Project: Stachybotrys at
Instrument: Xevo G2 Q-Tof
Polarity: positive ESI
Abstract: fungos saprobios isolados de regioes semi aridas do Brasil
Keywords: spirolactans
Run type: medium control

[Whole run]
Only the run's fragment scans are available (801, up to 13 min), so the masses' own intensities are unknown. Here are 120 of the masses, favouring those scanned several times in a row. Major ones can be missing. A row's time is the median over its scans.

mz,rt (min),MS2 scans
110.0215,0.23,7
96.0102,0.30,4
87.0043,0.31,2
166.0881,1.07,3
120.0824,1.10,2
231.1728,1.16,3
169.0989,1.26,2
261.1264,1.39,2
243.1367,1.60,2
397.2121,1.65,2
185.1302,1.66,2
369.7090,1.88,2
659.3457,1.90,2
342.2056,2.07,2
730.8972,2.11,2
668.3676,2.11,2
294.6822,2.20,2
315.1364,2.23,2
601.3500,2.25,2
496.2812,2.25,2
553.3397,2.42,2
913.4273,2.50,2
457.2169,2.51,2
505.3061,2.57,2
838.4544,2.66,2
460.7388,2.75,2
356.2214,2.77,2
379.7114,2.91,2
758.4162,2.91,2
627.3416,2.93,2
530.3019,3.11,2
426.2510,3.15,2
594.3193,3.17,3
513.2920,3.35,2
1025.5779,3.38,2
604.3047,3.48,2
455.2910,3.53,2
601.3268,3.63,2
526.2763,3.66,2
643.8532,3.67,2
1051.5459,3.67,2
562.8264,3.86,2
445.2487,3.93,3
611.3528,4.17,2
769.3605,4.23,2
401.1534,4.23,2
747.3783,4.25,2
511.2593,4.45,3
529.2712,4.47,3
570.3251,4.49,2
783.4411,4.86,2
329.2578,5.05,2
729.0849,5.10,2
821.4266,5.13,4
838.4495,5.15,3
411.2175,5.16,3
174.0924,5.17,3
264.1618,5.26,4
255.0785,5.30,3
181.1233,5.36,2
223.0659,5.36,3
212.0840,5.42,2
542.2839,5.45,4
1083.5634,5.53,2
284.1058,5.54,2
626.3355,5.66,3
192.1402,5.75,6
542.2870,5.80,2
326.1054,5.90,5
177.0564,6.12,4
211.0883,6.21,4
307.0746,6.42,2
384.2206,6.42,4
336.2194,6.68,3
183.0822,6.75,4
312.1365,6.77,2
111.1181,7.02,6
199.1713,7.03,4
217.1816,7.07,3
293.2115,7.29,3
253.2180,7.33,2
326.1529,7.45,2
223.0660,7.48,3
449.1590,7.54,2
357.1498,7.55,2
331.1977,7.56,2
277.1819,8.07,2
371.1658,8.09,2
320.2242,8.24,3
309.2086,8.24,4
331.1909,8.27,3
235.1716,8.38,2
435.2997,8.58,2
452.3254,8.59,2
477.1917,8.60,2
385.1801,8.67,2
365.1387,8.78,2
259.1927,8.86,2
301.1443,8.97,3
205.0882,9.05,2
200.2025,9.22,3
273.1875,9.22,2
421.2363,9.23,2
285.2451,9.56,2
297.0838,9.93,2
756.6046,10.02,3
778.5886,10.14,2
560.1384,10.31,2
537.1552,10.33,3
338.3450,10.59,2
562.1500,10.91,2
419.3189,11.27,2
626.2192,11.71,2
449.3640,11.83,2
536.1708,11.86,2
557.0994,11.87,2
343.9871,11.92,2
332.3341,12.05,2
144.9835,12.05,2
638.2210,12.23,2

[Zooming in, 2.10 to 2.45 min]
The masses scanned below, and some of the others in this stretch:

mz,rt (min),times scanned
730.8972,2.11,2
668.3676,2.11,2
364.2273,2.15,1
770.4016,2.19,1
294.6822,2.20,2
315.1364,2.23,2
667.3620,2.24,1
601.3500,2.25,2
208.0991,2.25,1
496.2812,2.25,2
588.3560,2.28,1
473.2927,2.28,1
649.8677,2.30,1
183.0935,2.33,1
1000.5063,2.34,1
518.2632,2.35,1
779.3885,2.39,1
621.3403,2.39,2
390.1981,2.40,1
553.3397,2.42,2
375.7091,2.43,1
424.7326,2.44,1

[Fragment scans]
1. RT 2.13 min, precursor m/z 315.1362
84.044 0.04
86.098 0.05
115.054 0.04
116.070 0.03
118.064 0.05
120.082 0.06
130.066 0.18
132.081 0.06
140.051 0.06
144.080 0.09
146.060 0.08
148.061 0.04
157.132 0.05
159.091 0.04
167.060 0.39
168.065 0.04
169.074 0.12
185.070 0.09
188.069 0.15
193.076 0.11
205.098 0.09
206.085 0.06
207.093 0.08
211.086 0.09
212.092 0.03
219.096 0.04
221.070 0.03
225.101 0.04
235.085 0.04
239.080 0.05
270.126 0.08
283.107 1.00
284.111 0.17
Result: Ion formula probably C17H19N2O4+. Confidence 0.59.
Peak formulas, by exact mass: m/z 115.054 C9H7+ | m/z 118.064 C8H8N+ | m/z 132.081 C9H10N+ | m/z 144.080 C10H10N+ | m/z 146.060 C9H8NO+ | m/z 167.060 C11H7N2+ | m/z 169.074 C8H11NO3+• | m/z 185.070 C11H9N2O+ | m/z 188.069 C11H10NO2+ | m/z 193.076 C13H9N2+ | m/z 205.098 C11H13N2O2+ | m/z 207.093 C14H11N2+ | m/z 211.086 C13H11N2O+ | m/z 239.080 C14H11N2O2+ | m/z 283.107 C16H15N2O3+

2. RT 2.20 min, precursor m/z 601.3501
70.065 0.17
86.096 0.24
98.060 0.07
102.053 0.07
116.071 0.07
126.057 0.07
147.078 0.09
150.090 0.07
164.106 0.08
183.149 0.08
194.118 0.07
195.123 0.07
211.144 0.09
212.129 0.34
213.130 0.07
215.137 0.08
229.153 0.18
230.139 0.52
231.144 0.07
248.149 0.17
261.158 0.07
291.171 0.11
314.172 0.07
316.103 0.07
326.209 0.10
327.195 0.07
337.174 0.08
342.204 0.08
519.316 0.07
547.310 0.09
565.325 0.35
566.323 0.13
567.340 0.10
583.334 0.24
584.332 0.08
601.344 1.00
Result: Neutral losses: H2O to 583.334, 2 H2O to 565.325, 3 H2O to 547.310. Low-mass fragments fit 116.071 C5H10NO2+, 98.060 C5H8NO+, 86.096 C5H12N+, 70.065 C4H8N+.

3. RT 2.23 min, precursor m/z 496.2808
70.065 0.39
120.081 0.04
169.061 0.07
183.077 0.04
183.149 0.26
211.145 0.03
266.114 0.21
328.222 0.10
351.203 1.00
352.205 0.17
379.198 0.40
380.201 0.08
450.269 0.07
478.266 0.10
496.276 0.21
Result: Ion C23H38N5O7+, likely [M+H]+ of C23H37N5O7; structure open. Confidence 0.94.
Peak formulas, by exact mass: m/z 70.065 C4H8N+ | m/z 169.061 C7H9N2O3+ | m/z 183.077 C8H11N2O3+ | m/z 183.149 C10H19N2O+ | m/z 266.114 C12H16N3O4+ | m/z 328.222 C16H30N3O4+ | m/z 351.203 C17H27N4O4+ | m/z 379.198 C18H27N4O5+ | m/z 450.269 C22H36N5O5+ | m/z 478.266 C23H36N5O6+ | m/z 496.276 C23H38N5O7+ (precursor)
Ranked candidates for C23H37N5O7 [M+H]+: CCC(C)C(NC(=O)C1CCCN1C(=O)CNC(=O)C1CCC(=O)N1)C(=O)NC(C(=O)O)C(C)C (in silico), p=7% | CC(C)CC(NC(=O)C1CCCN1C(=O)CNC(=O)C1CCC(=O)N1)C(=O)NC(C(=O)O)C(C)C (in silico), p=4% | something else, p=89%

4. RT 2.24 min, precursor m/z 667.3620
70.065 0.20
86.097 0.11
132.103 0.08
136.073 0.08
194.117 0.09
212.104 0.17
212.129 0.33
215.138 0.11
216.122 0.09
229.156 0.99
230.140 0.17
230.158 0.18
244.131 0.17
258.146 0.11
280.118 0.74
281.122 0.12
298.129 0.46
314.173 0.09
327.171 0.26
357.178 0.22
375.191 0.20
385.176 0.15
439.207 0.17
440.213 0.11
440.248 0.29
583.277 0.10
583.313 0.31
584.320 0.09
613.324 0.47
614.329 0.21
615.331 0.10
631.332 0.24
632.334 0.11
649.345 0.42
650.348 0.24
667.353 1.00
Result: Neutral losses: H2O to 649.345, 2 H2O to 631.332, 3 H2O to 613.324. Low-mass fragments fit 86.097 C5H12N+, 70.065 C4H8N+.

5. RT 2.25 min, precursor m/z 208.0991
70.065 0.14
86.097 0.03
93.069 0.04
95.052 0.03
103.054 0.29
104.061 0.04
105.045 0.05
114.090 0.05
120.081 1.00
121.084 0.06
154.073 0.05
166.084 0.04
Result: [M+H]+ of C11H13NO3, probably N-acetylphenylalanine, CC(=O)NC(Cc1ccccc1)C(=O)O. Confidence 0.73. Class: Carboxylic acids and derivatives.
Peak formulas, by exact mass: m/z 70.065 C4H8N+ | m/z 93.069 C7H9+ (*Cc1ccccc1) | m/z 103.054 C8H7+ | m/z 120.081 C8H10N+ phenylalanine immonium
Ranked candidates for C11H13NO3 [M+H]+: N-acetylphenylalanine, CC(=O)NC(Cc1ccccc1)C(=O)O, p=73% | something else, p=27%

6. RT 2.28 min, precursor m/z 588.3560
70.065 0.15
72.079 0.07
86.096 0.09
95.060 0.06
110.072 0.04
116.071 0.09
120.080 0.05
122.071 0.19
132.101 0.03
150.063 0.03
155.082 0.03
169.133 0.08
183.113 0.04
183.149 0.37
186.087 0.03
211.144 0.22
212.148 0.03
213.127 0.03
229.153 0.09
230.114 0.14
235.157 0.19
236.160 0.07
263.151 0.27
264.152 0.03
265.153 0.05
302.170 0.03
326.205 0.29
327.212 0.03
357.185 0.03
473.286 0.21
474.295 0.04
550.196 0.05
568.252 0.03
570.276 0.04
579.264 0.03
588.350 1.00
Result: Ion formula probably C29H46N7O6+. Confidence 0.72.
Peak formulas, by exact mass: m/z 70.065 C4H8N+ | m/z 86.096 C5H12N+ | m/z 95.060 C5H7N2+ | m/z 116.071 C5H10NO2+ | m/z 120.080 C8H10N+ | m/z 122.071 C6H8N3+ | m/z 155.082 C7H11N2O2+ | m/z 169.133 C9H17N2O+ | m/z 183.113 C9H15N2O2+ | m/z 183.149 C10H19N2O+ | m/z 186.087 C7H12N3O3+ | m/z 211.144 C11H19N2O2+ | m/z 213.127 C15H17O+ | m/z 263.151 C13H19N4O2+ | m/z 302.170 C13H24N3O5+ | m/z 326.205 C11H28N5O6+ | m/z 327.212 C14H27N6O3+ | m/z 588.350 C29H46N7O6+ (precursor)

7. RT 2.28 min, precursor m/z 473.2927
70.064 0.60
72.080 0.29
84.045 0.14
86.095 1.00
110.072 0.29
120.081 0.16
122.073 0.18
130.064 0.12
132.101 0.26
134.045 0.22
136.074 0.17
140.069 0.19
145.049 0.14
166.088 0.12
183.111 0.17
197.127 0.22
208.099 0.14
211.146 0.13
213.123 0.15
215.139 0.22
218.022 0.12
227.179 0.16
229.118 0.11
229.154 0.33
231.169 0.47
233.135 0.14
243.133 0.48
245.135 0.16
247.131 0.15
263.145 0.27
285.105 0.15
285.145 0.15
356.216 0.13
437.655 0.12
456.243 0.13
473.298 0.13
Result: Low-mass fragments fit 120.081 C8H10N+, 86.095 C5H12N+, 84.045 C4H6NO+, 72.080 C4H10N+, 70.064 C4H8N+.

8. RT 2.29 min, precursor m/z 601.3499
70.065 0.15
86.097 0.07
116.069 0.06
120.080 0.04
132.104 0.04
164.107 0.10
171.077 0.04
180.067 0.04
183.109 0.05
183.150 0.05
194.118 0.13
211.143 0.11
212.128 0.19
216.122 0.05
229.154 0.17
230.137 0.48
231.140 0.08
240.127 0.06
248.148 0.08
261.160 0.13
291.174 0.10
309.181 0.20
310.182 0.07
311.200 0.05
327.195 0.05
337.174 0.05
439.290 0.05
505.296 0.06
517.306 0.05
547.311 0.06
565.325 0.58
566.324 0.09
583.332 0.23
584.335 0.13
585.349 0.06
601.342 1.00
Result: Ion formula probably C28H49N4O10+. Confidence 0.74.
Peak formulas, by exact mass: m/z 70.065 C4H8N+ | m/z 86.097 C5H12N+ | m/z 120.080 C8H10N+ | m/z 164.107 C10H14NO+ | m/z 171.077 C7H11N2O3+ | m/z 183.109 C4H15N4O4+ | m/z 183.150 C10H19N2O+ | m/z 194.118 C11H16NO2+ | m/z 211.143 C11H19N2O2+ | m/z 212.128 C11H18NO3+ | m/z 229.154 C11H21N2O3+ | m/z 230.137 C11H20NO4+ | m/z 240.127 C15H16N2O+• | m/z 248.148 C11H22NO5+ | m/z 261.160 C15H21N2O2+ | m/z 291.174 C21H23O+ | m/z 309.181 C16H25N2O4+ | m/z 311.200 C21H27O2+ | m/z 327.195 C21H27O3+ | m/z 337.174 C17H25N2O5+ | m/z 439.290 C22H39N4O5+ | m/z 547.311 C28H43N4O7+ | m/z 565.325 C28H45N4O8+ | m/z 583.332 C28H47N4O9+ | m/z 601.342 C28H49N4O10+ (precursor)

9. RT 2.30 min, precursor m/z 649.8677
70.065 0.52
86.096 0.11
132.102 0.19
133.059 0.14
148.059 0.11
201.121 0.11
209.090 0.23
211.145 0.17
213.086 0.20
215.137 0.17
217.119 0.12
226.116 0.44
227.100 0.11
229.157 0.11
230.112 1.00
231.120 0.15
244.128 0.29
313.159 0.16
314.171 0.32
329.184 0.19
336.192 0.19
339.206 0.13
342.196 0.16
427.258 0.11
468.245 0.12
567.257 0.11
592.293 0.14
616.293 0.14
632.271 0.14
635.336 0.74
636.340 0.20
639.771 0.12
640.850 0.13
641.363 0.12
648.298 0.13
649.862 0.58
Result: Low-mass fragments fit 86.096 C5H12N+, 70.065 C4H8N+.

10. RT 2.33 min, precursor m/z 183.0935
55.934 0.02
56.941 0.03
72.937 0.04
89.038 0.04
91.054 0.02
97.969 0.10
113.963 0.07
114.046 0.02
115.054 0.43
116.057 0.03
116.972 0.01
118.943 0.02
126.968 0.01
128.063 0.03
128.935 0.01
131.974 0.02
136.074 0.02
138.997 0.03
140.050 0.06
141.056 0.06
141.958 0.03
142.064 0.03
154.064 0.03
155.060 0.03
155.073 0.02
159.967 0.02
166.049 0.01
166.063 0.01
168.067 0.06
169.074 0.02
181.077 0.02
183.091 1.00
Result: [M+H]+ of C12H10N2; a weak lead is Harman, Cc1nccc2c1[nH]c1ccccc12 or something close to it. A better scan would help confirm this. Confidence 0.58.
Peak formulas, by exact mass: m/z 89.038 C7H5+ | m/z 115.054 C9H7+ | m/z 140.050 C10H6N+ | m/z 154.064 C11H8N+ | m/z 155.060 C10H7N2+ | m/z 183.091 C12H11N2+ (precursor)
Ranked candidates for C12H10N2 [M+H]+: Harman, Cc1nccc2c1[nH]c1ccccc12, p=23% | something else, p=77%

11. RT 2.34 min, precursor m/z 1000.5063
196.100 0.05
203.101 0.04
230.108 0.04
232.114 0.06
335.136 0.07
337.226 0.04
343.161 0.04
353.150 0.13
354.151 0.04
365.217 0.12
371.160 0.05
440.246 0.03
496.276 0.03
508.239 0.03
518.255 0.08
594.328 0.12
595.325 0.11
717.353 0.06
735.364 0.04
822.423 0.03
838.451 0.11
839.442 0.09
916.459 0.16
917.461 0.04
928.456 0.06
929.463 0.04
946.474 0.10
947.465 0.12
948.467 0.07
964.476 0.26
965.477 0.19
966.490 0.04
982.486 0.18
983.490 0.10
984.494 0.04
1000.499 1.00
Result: Neutral losses: H2O to 982.486, 2 H2O to 964.476.

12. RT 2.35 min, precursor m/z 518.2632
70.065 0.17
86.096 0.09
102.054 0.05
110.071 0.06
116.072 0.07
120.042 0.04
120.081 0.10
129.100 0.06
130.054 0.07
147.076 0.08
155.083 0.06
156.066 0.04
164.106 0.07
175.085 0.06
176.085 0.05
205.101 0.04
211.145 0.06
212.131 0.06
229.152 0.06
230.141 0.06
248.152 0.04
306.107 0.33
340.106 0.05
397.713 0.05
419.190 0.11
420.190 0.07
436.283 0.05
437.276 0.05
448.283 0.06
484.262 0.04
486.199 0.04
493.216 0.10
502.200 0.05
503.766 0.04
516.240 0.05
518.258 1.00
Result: Low-mass fragments fit 147.076 C5H11N2O3+, 120.081 C8H10N+, 102.054 C4H8NO2+, 86.096 C5H12N+, 70.065 C4H8N+.

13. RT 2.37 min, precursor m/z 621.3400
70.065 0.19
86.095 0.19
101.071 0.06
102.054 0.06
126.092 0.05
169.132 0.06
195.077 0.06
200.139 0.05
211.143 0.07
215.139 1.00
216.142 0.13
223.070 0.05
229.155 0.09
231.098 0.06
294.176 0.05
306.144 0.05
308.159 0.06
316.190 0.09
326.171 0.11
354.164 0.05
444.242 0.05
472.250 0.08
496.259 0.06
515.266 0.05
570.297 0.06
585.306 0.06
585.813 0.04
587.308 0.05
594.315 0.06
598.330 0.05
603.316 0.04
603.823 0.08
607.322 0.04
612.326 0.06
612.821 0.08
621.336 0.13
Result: Low-mass fragments fit 126.092 C7H12NO+, 102.054 C4H8NO2+, 101.071 C4H9N2O+, 86.095 C5H12N+, 70.065 C4H8N+.

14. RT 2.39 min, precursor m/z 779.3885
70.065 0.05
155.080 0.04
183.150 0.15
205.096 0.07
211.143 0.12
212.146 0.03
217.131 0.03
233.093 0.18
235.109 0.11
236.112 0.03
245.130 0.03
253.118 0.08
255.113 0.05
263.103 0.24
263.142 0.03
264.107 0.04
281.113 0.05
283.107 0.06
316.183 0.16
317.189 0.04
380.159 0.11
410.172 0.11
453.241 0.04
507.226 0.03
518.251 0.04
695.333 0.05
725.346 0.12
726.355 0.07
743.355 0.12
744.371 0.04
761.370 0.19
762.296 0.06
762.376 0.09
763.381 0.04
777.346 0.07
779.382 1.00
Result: Neutral losses: H2O to 761.370, 3 H2O to 725.346. Low-mass fragments fit 70.065 C4H8N+.

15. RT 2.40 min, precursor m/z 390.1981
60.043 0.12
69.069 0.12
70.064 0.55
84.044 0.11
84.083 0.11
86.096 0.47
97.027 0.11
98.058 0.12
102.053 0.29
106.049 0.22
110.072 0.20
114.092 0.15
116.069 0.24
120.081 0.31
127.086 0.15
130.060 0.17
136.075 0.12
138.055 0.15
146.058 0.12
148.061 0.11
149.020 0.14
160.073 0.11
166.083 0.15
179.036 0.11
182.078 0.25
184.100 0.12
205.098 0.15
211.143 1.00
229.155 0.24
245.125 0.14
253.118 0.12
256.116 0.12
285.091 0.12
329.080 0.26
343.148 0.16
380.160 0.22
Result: Low-mass fragments fit 138.055 C7H8NO2+, 120.081 C8H10N+, 114.092 C6H12NO+, 106.049 C3H8NO3+, 86.096 C5H12N+, 84.044 C4H6NO+, 70.064 C4H8N+, 69.069 C5H9+, 60.043 C2H6NO+.

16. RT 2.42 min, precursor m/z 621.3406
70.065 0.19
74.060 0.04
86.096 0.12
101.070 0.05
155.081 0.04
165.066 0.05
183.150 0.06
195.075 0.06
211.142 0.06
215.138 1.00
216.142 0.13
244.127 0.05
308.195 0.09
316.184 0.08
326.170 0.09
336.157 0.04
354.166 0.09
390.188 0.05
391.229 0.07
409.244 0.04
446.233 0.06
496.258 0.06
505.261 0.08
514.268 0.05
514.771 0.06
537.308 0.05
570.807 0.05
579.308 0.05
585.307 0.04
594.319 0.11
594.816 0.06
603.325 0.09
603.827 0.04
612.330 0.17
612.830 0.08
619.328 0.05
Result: Low-mass fragments fit 86.096 C5H12N+, 70.065 C4H8N+.

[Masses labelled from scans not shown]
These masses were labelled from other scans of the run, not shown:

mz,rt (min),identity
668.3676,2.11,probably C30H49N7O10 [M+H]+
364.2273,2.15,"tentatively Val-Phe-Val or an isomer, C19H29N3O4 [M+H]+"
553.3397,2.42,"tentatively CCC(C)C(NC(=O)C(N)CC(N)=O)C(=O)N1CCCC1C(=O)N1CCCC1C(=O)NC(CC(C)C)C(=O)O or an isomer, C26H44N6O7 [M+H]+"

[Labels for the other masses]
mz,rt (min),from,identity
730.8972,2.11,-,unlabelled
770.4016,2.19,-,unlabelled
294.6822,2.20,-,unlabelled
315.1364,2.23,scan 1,tentatively C17H19N2O4+
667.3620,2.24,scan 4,unlabelled
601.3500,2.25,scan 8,tentatively C28H49N4O10+
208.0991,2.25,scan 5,"likely N-acetylphenylalanine, C11H13NO3 [M+H]+"
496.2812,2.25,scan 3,probably C23H37N5O7 [M+H]+
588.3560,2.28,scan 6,tentatively C29H46N7O6+
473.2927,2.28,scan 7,unlabelled
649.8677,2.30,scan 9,unlabelled
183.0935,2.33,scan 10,"tentatively Harman or an isomer, C12H10N2 [M+H]+"
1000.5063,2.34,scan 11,unlabelled
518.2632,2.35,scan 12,unlabelled
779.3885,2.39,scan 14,unlabelled
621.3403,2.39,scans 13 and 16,unlabelled
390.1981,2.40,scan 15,unlabelled
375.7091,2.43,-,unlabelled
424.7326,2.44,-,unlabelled